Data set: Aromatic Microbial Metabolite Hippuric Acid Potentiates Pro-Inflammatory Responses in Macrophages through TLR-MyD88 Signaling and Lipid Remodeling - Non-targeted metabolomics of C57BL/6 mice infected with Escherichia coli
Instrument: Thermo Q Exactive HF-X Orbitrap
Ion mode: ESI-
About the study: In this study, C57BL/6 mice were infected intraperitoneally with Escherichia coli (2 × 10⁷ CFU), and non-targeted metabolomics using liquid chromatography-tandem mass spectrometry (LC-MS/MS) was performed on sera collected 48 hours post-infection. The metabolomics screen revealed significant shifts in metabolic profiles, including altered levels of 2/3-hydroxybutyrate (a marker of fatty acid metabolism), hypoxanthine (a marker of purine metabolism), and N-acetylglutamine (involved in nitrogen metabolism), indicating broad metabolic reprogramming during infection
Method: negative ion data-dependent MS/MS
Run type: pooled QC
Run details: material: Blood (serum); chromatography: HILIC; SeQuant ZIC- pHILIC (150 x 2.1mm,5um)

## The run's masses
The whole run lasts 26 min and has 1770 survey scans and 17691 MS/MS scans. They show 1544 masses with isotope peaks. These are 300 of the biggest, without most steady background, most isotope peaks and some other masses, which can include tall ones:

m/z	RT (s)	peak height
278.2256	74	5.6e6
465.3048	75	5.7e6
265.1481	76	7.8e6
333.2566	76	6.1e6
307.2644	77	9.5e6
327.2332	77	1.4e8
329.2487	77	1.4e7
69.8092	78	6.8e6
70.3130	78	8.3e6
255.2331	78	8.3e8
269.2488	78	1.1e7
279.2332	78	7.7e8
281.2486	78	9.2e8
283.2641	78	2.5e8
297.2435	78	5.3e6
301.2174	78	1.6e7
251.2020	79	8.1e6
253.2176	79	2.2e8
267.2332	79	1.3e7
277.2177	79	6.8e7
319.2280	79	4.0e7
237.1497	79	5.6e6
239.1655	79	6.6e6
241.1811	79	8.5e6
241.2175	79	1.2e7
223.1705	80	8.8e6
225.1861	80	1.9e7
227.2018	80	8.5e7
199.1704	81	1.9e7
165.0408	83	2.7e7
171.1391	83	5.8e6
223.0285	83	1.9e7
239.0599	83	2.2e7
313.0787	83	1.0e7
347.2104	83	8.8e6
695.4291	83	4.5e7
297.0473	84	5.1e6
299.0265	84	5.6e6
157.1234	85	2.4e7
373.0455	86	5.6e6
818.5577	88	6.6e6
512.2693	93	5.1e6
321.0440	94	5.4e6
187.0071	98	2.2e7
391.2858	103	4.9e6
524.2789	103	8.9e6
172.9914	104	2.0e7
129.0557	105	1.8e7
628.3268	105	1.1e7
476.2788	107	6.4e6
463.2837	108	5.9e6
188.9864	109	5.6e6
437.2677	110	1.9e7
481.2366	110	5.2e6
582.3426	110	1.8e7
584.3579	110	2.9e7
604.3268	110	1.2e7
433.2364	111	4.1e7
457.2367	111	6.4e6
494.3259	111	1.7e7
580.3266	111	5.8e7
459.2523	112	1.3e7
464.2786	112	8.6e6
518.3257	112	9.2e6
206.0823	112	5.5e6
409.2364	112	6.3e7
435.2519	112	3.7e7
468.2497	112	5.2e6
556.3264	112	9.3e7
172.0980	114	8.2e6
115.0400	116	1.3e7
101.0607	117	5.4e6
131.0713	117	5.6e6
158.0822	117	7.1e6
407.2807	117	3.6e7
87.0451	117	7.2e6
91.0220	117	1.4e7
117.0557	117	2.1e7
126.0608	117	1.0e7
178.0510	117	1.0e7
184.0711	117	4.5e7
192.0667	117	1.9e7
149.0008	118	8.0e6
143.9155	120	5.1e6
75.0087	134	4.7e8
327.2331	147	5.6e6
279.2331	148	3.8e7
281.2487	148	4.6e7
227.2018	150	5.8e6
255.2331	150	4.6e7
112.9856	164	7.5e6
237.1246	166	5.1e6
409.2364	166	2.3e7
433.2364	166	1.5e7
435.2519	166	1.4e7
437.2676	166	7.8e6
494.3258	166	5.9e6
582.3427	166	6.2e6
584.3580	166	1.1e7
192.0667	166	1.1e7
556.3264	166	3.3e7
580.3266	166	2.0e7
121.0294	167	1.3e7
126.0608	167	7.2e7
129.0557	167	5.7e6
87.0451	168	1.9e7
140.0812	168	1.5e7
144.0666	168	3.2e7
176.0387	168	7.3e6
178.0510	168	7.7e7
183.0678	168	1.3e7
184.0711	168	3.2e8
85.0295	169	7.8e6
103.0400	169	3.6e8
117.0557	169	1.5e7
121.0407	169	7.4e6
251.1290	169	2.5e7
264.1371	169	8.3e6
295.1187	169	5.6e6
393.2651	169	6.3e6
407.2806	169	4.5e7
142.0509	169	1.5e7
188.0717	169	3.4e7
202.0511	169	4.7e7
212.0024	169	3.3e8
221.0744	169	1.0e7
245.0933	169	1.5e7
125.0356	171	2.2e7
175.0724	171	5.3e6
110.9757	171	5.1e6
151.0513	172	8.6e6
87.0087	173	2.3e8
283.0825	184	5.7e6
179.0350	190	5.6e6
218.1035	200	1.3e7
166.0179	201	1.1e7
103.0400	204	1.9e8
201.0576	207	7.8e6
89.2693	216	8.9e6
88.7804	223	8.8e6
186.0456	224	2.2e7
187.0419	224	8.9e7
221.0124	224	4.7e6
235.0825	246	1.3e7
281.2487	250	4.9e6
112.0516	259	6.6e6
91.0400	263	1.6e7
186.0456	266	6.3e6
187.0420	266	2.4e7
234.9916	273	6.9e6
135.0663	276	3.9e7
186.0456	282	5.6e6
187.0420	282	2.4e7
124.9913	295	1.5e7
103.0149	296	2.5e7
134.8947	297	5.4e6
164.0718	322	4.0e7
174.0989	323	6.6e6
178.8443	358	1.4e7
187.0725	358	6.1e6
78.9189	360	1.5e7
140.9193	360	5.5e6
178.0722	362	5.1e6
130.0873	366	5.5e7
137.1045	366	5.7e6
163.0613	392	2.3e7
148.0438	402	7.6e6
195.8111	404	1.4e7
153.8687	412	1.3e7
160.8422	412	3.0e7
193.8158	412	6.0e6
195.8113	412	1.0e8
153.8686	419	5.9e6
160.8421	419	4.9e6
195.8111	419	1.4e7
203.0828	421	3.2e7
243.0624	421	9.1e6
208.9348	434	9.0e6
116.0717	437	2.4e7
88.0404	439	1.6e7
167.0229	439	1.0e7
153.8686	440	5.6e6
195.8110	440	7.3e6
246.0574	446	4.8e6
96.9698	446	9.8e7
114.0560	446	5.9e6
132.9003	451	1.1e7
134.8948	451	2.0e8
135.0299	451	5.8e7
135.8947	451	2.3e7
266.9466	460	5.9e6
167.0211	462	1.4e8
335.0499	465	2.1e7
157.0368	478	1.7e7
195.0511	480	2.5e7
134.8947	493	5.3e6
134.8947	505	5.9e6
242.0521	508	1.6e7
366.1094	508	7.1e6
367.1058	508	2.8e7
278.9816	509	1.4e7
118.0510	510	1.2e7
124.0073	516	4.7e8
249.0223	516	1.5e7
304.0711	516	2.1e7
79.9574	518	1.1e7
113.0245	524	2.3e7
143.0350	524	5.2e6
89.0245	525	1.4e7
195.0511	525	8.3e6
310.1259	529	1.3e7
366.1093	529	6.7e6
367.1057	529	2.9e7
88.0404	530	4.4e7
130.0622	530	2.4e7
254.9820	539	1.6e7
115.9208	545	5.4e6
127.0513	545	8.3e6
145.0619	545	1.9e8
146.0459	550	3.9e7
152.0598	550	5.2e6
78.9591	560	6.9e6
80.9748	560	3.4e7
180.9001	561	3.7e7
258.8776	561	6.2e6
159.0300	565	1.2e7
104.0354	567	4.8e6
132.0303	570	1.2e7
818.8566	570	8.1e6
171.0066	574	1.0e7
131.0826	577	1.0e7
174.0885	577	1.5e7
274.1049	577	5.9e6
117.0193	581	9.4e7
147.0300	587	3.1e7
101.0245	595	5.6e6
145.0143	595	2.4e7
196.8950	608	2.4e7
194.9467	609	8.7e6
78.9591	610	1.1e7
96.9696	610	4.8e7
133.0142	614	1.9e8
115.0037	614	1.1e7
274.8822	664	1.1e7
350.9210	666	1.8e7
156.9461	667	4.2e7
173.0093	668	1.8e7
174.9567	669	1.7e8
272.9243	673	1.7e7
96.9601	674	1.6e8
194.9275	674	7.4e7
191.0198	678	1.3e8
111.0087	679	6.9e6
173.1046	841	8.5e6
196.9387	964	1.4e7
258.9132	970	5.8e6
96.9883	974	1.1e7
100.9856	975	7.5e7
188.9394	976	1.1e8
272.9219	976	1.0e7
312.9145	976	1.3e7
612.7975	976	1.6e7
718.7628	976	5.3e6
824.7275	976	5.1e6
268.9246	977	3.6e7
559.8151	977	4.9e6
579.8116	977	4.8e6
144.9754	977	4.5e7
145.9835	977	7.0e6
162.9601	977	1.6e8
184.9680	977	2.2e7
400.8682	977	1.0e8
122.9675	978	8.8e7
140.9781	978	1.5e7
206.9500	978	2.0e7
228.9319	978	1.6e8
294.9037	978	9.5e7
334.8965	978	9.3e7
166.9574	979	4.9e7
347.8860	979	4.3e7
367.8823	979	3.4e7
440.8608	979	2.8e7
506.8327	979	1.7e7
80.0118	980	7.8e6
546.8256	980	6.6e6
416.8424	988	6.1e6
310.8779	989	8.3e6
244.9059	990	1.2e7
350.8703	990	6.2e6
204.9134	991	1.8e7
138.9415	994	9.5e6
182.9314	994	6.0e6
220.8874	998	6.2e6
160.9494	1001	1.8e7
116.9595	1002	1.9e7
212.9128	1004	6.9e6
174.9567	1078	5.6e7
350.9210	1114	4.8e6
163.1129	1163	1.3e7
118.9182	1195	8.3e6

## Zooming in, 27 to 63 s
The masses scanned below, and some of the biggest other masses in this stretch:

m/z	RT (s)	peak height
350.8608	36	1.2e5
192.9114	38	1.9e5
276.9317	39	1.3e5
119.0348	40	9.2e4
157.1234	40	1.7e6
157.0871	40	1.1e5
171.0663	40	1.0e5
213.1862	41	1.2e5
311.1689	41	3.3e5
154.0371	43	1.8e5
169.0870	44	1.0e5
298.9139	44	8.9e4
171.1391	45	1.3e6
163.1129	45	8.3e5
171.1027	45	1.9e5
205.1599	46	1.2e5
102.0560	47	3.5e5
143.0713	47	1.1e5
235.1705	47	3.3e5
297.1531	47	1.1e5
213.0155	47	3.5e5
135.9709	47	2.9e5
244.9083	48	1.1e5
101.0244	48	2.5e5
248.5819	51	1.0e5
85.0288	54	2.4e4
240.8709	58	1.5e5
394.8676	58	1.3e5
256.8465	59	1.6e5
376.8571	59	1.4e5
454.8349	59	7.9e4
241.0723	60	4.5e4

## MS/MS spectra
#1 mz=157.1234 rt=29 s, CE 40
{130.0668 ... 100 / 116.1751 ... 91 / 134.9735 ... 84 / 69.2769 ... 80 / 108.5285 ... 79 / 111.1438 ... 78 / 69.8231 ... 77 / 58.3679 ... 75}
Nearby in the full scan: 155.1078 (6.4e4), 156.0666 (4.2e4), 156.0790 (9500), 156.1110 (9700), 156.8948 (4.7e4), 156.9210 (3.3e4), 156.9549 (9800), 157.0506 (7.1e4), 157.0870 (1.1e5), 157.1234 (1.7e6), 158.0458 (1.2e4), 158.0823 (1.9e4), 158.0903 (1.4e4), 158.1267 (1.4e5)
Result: Tentative composition C9H17O2-. Some main peaks are unassigned, so the spectrum may be mixed.

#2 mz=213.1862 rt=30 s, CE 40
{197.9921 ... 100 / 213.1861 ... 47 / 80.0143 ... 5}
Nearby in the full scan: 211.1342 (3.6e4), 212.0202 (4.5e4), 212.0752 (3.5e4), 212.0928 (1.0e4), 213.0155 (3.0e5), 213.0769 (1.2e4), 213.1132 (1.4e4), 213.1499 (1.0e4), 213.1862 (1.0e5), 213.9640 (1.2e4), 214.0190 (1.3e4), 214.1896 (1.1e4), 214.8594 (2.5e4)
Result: Tentative composition C13H25O2-. A better scan would help confirm this. Some main peaks are unassigned, so the spectrum may be mixed. The spectrum may be mixed.

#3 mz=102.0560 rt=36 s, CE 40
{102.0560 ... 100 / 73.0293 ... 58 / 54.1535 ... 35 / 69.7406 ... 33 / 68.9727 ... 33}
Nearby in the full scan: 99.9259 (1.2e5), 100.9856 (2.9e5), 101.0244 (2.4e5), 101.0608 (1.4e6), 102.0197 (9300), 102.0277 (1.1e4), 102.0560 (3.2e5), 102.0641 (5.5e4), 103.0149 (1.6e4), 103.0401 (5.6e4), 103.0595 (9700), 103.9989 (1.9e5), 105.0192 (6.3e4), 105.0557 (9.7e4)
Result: Composition C4H8NO2-; not identified further. A better scan would help confirm this.

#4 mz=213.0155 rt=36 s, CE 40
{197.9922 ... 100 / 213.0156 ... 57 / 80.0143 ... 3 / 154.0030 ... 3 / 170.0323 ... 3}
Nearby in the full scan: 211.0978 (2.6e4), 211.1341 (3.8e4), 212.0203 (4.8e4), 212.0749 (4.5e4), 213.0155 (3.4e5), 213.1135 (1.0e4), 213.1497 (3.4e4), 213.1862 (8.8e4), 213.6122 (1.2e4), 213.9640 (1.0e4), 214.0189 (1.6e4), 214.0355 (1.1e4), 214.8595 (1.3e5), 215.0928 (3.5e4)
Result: Ion C7H5N2O6-, likely [M-H]- of C7H6N2O6; structure open. Estimated probability 0.86. Likely class: Phenols.

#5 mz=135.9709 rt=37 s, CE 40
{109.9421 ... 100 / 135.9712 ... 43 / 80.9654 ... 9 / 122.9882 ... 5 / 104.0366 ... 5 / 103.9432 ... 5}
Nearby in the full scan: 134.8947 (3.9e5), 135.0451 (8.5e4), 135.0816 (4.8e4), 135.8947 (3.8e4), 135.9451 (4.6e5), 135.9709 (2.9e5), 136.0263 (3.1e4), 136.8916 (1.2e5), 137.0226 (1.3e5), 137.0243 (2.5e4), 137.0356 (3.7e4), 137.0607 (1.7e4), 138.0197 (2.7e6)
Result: Likely inorganic or metal-containing ion. Estimated probability 0.65. The spectrum may be mixed.

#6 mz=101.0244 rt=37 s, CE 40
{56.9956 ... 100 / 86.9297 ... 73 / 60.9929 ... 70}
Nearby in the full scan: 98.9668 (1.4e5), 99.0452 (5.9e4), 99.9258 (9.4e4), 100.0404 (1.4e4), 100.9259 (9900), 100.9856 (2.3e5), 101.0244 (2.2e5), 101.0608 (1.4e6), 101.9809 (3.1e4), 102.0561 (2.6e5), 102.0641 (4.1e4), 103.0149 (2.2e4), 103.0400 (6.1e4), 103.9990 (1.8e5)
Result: Composition C4H5O3-; not identified further. The spectrum may be mixed.

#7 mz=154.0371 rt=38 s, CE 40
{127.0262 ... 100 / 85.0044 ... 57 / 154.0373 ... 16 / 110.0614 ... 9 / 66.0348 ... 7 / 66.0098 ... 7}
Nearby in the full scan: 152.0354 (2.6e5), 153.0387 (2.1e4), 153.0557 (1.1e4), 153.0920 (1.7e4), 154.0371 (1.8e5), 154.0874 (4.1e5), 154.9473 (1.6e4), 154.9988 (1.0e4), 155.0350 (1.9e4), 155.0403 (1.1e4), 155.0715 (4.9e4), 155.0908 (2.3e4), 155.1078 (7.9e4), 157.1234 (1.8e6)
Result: Losses from the precursor: HCN to 127.0262. The spectrum may be mixed.

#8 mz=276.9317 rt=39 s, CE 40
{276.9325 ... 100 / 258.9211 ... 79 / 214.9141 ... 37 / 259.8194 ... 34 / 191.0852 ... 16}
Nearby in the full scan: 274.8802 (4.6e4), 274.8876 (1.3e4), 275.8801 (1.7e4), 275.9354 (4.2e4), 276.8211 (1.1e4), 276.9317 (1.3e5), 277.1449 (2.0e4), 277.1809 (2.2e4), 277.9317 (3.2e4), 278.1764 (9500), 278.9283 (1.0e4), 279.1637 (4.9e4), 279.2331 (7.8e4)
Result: Likely inorganic or metal-containing ion. Estimated probability 0.65.

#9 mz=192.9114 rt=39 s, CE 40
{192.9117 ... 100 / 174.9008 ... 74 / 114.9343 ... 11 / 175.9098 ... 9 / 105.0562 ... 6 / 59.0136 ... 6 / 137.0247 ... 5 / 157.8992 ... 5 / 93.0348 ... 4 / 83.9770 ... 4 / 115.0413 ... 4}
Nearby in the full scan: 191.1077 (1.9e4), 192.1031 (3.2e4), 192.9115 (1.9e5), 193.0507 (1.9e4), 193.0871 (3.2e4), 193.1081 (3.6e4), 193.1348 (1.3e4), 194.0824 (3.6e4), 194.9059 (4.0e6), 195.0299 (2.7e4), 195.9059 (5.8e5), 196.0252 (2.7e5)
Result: Likely inorganic or metal-containing ion. Estimated probability 0.80.

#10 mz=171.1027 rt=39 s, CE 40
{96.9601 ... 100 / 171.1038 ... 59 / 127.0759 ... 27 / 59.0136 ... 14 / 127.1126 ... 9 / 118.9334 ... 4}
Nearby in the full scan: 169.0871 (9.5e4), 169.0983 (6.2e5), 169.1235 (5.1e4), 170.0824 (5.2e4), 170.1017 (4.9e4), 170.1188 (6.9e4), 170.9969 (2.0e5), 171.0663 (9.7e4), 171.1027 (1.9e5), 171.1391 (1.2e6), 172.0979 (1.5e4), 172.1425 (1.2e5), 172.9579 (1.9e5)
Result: Tentative composition C9H15O3-. The spectrum may be mixed.

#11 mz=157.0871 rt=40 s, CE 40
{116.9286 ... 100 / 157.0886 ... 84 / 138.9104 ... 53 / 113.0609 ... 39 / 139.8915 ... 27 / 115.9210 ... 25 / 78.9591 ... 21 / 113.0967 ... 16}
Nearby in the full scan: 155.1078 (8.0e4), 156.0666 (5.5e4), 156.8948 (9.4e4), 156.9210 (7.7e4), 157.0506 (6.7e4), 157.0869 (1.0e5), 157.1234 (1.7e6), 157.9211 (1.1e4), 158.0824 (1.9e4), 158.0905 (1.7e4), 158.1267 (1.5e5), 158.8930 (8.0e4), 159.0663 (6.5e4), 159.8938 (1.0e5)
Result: Ion C8H13O3-, likely [M-H]- of C8H14O3; structure open. The spectrum may be mixed.

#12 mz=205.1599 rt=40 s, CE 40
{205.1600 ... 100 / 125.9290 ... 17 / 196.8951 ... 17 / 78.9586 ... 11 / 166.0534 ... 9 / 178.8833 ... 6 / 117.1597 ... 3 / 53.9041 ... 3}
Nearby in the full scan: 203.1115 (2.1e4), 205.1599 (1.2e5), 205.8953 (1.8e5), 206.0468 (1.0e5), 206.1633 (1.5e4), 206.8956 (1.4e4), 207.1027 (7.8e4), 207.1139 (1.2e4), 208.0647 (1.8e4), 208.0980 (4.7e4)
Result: Tentative composition C14H21O-. The call may need more than this one scan.

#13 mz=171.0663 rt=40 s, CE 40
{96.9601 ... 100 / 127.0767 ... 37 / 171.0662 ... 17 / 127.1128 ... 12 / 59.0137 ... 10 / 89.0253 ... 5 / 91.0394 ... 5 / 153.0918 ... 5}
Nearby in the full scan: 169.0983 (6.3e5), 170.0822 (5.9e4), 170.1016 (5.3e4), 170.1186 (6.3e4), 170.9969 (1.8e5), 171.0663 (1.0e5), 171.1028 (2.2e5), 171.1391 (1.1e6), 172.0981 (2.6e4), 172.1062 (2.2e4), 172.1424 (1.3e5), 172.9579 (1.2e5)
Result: Composition C8H11O4-; not identified further. The spectrum may be mixed.

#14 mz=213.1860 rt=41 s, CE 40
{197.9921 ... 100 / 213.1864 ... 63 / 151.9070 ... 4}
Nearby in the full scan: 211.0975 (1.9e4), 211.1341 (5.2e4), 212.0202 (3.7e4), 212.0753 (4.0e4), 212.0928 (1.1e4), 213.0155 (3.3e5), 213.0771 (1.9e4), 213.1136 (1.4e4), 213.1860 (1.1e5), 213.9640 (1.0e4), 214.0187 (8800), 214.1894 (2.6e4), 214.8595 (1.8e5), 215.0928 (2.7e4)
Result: Composition C13H25O2-; not identified further. A better scan would help confirm this. The spectrum may be mixed.

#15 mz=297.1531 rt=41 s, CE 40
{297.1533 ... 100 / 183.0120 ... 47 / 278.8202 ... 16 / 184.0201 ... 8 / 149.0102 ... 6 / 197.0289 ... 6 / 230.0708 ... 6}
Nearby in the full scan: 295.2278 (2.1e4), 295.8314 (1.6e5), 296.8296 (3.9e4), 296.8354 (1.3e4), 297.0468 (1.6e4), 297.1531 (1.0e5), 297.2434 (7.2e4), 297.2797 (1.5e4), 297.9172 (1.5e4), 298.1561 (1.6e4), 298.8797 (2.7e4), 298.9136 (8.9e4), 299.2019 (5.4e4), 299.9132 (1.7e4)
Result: Composition C16H25O3S-; not identified further. Estimated probability 0.95. Likely class: Benzene and substituted derivatives. A better scan would help confirm this. The spectrum may be mixed.
Peak formulas, by exact mass: m/z 297.1533 C16H25O3S- (precursor); m/z 184.0201 C8H8O3S-•; m/z 183.0120 C8H7O3S-

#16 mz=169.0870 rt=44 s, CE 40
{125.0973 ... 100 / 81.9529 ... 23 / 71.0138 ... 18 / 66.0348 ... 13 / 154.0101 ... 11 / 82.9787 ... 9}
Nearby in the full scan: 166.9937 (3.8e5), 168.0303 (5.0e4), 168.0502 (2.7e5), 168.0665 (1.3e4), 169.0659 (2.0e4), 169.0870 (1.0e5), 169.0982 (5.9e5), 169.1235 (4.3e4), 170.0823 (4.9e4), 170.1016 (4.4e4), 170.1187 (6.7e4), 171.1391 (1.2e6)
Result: Ranked ion formulas (unconfirmed): C9H13O3- 0.60. Assuming C9H13O3-: assigned ions: 125.0973 C8H13O-, 71.0138 C3H3O2-. Losses from the precursor: CO2 to 125.0973. The spectrum may be mixed.

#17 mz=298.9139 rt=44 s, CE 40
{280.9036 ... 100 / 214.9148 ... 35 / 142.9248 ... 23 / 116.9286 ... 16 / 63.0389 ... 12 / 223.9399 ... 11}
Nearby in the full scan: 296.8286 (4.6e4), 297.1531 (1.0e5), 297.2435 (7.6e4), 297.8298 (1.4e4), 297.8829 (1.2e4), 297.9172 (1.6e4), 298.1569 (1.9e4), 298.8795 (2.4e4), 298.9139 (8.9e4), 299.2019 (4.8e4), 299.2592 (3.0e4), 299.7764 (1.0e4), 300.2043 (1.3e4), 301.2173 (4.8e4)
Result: Likely inorganic or metal-containing ion. Estimated probability 0.80. The spectrum may be mixed.

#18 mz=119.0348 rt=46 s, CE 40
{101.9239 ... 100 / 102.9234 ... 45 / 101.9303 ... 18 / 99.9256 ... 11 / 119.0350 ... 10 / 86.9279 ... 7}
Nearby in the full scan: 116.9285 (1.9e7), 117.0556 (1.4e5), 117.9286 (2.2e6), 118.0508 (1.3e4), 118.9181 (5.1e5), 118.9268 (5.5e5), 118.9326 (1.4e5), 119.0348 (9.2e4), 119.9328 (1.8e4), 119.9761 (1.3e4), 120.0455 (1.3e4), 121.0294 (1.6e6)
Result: Likely inorganic or metal-containing ion. Estimated probability 0.80. The spectrum may be mixed.

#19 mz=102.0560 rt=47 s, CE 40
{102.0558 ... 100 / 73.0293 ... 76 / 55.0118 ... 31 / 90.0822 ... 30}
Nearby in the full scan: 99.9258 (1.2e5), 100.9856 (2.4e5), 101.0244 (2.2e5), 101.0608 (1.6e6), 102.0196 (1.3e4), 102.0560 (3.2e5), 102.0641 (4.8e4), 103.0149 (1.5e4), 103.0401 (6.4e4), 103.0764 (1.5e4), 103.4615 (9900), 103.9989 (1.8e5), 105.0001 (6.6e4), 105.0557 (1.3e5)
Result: Ion C4H8NO2-, likely [M-H]- of C4H9NO2; structure open. Estimated probability 0.92.
Candidates for C4H9NO2 [M-H]-, with the chance of each: 3-aminoisobutanoic acid, CC(CN)C(=O)O 14%; not listed 86%
Peak formulas, by exact mass: m/z 102.0558 C4H8NO2- (precursor); m/z 73.0293 C3H5O2-

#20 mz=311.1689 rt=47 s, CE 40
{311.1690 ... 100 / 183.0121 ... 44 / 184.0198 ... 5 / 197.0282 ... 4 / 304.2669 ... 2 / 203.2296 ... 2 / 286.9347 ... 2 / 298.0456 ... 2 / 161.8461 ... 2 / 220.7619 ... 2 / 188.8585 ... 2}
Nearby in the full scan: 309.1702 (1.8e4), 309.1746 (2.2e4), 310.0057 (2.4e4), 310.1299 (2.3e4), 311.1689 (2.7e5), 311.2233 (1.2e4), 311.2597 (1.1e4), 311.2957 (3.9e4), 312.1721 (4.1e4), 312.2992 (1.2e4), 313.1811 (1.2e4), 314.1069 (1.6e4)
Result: Ion C17H27O3S-, likely [M-H]- of C17H28O3S; structure open. Estimated probability 0.97. Likely class: Benzene and substituted derivatives.
Candidates for C17H28O3S [M-H]-, with the chance of each: 4-undecan-3-ylbenzenesulfonic acid, CCCCCCCCC(CC)c1ccc(S(=O)(=O)O)cc1 13%; 4-undecan-6-ylbenzenesulfonic acid, CCCCCC(CCCCC)c1ccc(S(=O)(=O)O)cc1 11%; C11-LAS, CCCCCCC(CCCC)c1ccc(S(=O)(=O)O)cc1 7%; 4-undecan-2-ylbenzenesulfonic acid, CCCCCCCCCC(C)c1ccc(S(=O)(=O)O)cc1 7%; not listed 62%
Peak formulas, by exact mass: m/z 311.1690 C17H27O3S- (precursor); m/z 197.0282 C9H9O3S-; m/z 184.0198 C8H8O3S-•; m/z 183.0121 C8H7O3S-

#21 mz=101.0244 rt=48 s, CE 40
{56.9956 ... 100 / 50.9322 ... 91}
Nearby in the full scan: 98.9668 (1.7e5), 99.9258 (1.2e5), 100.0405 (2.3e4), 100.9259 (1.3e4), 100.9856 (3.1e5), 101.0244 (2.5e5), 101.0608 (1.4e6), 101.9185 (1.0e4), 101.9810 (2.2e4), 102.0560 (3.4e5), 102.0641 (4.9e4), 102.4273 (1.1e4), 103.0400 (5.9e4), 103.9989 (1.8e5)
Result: Composition C4H5O3-; not identified further. A better scan would help confirm this. The spectrum may be mixed.

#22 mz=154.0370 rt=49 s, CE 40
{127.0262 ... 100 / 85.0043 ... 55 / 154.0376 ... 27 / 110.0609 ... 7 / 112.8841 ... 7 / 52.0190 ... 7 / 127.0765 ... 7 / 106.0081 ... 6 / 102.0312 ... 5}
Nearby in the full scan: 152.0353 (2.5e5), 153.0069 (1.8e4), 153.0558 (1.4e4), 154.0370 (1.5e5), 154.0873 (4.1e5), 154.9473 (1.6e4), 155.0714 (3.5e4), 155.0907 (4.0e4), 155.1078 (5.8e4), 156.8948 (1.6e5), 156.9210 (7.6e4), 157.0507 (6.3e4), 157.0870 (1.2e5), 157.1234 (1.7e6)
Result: Losses from the precursor: HCN to 127.0262. The spectrum may be mixed.

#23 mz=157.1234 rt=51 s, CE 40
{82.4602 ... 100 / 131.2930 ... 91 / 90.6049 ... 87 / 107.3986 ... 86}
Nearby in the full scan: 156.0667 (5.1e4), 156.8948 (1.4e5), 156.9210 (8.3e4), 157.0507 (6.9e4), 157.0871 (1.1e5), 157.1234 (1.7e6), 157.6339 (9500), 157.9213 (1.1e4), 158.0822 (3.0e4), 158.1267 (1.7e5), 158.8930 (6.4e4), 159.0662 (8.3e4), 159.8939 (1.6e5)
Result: Tentative composition C9H17O2-. A better scan would help confirm this. Some main peaks are unassigned, so the spectrum may be mixed.

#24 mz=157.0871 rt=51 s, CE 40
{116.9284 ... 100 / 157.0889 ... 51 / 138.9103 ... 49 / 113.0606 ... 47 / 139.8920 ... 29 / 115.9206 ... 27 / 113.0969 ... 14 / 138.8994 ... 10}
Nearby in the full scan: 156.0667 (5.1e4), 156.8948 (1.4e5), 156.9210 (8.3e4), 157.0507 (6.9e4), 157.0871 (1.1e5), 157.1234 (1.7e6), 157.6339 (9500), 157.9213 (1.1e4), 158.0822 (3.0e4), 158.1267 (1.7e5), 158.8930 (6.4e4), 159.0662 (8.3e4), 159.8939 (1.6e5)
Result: Ion C8H13O3-, likely [M-H]- of C8H14O3; structure open. The spectrum may be mixed.

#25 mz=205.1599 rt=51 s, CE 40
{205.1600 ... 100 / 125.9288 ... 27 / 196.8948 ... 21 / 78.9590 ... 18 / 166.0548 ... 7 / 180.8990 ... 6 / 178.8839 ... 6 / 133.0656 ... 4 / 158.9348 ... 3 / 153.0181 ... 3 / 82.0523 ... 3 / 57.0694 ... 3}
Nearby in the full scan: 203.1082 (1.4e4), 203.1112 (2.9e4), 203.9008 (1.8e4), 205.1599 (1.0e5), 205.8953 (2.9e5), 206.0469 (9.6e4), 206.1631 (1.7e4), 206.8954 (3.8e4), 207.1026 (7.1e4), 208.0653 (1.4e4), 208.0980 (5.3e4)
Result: Tentative composition C14H21O-. The call may need more than this one scan.

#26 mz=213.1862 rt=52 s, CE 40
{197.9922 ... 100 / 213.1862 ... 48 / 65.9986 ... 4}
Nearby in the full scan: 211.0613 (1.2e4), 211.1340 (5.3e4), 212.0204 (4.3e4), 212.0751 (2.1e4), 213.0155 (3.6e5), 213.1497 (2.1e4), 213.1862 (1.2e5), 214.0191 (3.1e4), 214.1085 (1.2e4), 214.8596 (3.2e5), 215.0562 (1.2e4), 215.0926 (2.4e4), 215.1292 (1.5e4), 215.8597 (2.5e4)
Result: Composition C13H25O2-; not identified further. A better scan would help confirm this. The spectrum may be mixed.

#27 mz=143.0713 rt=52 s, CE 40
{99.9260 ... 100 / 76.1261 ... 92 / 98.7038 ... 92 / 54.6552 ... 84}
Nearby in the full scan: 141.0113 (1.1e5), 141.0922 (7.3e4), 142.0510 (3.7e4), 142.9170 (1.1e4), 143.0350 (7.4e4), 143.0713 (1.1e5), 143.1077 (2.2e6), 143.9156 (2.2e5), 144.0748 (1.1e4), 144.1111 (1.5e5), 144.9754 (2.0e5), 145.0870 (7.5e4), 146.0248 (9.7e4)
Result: Tentative composition C7H11O3-. A better scan would help confirm this. The spectrum may be mixed.

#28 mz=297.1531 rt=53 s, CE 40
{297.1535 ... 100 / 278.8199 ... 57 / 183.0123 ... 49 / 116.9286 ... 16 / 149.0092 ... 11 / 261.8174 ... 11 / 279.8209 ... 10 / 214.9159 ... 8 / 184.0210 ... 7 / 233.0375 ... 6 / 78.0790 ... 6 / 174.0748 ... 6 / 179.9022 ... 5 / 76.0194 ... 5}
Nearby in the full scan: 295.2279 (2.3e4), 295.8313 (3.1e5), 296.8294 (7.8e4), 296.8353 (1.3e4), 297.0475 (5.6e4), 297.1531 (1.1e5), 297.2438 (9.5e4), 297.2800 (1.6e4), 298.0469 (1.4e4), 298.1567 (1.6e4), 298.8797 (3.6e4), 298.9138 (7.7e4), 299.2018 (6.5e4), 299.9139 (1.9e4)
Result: Composition C16H25O3S-; not identified further. A better scan would help confirm this. The spectrum may be mixed.

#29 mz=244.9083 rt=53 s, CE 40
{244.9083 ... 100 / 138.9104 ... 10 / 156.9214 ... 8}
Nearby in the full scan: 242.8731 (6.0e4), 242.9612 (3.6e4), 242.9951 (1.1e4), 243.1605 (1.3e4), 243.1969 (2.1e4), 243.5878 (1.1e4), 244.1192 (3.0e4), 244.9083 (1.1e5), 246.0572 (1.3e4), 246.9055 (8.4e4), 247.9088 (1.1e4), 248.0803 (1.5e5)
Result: Tentative composition C8Cl3N2O-. A better scan would help confirm this.

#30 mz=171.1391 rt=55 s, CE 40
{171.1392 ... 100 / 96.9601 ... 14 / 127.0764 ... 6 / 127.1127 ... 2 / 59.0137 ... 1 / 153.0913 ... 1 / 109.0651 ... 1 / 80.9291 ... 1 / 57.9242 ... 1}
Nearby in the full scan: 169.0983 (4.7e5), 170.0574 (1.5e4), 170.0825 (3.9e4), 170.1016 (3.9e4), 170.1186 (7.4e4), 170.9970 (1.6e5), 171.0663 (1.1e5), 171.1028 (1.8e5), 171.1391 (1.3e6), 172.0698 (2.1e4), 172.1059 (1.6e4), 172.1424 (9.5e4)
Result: Ion C10H19O2-, likely [M-H]- of C10H20O2; structure open.

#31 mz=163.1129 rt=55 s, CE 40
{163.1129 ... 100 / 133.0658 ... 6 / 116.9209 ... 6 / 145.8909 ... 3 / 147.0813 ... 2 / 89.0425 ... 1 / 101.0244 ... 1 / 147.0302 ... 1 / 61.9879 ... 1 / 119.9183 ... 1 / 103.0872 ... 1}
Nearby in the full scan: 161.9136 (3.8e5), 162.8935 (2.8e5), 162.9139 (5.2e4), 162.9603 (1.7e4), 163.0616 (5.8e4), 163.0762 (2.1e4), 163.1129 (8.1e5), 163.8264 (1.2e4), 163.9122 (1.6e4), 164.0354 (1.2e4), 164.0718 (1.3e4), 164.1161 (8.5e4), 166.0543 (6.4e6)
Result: Composition C11H15O-; not identified further.

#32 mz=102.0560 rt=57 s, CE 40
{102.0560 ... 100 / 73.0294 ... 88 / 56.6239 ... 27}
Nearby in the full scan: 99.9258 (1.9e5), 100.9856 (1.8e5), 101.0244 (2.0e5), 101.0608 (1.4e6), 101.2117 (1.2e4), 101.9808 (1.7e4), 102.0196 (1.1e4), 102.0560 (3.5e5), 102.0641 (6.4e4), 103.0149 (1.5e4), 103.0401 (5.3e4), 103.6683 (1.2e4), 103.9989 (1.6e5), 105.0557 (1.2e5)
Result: Ion C4H8NO2-, likely [M-H]- of C4H9NO2; structure open. A better scan would help confirm this. Estimated probability 0.85.
Candidates for C4H9NO2 [M-H]-, with the chance of each: 3-aminoisobutanoic acid, CC(CN)C(=O)O 13%; not listed 87%
Peak formulas, by exact mass: m/z 102.0560 C4H8NO2- (precursor); m/z 73.0294 C3H5O2-

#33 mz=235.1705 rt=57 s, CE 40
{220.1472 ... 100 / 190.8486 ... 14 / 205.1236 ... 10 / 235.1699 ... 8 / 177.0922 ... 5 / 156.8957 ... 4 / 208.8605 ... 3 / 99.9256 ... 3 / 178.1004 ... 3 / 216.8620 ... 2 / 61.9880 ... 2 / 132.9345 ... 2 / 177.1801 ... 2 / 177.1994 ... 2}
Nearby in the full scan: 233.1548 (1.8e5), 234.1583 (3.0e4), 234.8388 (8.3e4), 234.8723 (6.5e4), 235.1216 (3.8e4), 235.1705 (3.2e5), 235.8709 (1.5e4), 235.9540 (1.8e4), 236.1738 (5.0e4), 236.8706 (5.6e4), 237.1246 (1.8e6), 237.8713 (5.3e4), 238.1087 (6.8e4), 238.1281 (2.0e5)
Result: Ranked ion formulas (unconfirmed): C15H23O2- 0.92. If right, neutral C15H24O2, [M-H]-. Assuming C15H23O2-: peaks explained: 205.1236 C13H17O2-, 177.0922 C11H13O2-.

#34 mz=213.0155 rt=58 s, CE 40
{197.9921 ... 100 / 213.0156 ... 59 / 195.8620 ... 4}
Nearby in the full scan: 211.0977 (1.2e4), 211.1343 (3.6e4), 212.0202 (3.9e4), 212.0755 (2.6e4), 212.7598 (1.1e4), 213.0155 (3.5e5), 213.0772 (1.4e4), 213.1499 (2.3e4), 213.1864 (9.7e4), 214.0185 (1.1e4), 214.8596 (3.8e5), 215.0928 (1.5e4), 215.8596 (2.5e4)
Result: Ion C7H5N2O6-, likely [M-H]- of C7H6N2O6; structure open. A better scan would help confirm this. Estimated probability 0.76.
Candidates for C7H6N2O6 [M-H]-, with the chance of each: COc1cc([N+](=O)[O-])c(O)cc1[N+](=O)[O-] (in silico) 5%; 2-Methoxy-4,6-dinitrophenol, COc1cc([N+](=O)[O-])cc([N+](=O)[O-])c1O 4%; 3,5-dinitroguaiacol, COc1c(O)cc([N+](=O)[O-])cc1[N+](=O)[O-] 3%; not listed 88%

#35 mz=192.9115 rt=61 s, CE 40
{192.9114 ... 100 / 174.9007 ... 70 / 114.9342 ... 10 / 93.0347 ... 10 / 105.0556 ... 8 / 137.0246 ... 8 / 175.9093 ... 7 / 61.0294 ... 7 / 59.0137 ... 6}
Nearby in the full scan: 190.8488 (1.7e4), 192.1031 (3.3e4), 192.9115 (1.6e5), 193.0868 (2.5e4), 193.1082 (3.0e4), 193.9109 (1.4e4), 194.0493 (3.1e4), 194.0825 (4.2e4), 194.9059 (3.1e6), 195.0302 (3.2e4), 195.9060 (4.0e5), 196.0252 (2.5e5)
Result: Likely inorganic or metal-containing ion. Estimated probability 0.80.

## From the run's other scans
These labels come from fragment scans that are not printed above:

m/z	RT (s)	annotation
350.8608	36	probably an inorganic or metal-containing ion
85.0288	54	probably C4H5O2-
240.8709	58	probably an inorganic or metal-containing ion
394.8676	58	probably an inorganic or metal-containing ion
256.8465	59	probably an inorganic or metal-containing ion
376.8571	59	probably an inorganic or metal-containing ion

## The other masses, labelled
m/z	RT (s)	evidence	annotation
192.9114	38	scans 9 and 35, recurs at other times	probably an inorganic or metal-containing ion (perhaps background, or a peak's tail)
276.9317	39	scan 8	probably an inorganic or metal-containing ion
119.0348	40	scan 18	probably an inorganic or metal-containing ion
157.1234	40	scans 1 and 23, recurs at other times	tentatively C9H17O2- (the spectrum may be mixed) (perhaps background, or a peak's tail)
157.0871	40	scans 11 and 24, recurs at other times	probably C8H14O3 [M-H]- (the spectrum may be mixed) (perhaps background, or a peak's tail)
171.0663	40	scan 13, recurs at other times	probably C8H11O4- (the spectrum may be mixed) (perhaps background, or a peak's tail)
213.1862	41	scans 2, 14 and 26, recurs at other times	tentatively C13H25O2- (the spectrum may be mixed) (perhaps background, or a peak's tail)
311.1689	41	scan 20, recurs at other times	probably C17H28O3S [M-H]- (perhaps background, or a peak's tail)
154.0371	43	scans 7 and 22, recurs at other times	not assigned (perhaps background, or a peak's tail)
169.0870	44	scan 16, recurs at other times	not assigned (perhaps background, or a peak's tail)
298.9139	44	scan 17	probably an inorganic or metal-containing ion
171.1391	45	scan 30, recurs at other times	probably C10H20O2 [M-H]- (perhaps background, or a peak's tail)
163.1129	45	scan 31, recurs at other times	probably C11H15O- (perhaps background, or a peak's tail)
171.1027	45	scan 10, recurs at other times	tentatively C9H15O3- (the spectrum may be mixed) (perhaps background, or a peak's tail)
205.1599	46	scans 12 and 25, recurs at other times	tentatively C14H21O- (perhaps background, or a peak's tail)
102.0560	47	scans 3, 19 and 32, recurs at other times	probably C4H9NO2 [M-H]- (perhaps background, or a peak's tail)
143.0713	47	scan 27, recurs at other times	tentatively C7H11O3- (the spectrum may be mixed) (perhaps background, or a peak's tail)
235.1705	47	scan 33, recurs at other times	not assigned (perhaps background, or a peak's tail)
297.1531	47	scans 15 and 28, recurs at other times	probably C16H25O3S- (the spectrum may be mixed) (perhaps background, or a peak's tail)
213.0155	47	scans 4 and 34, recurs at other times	probably C7H6N2O6 [M-H]- (perhaps background, or a peak's tail)
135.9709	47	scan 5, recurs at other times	probably an inorganic or metal-containing ion (perhaps background, or a peak's tail)
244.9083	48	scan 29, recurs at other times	tentatively C8Cl3N2O- (perhaps background, or a peak's tail)
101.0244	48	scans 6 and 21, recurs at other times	probably C4H5O3- (the spectrum may be mixed) (perhaps background, or a peak's tail)
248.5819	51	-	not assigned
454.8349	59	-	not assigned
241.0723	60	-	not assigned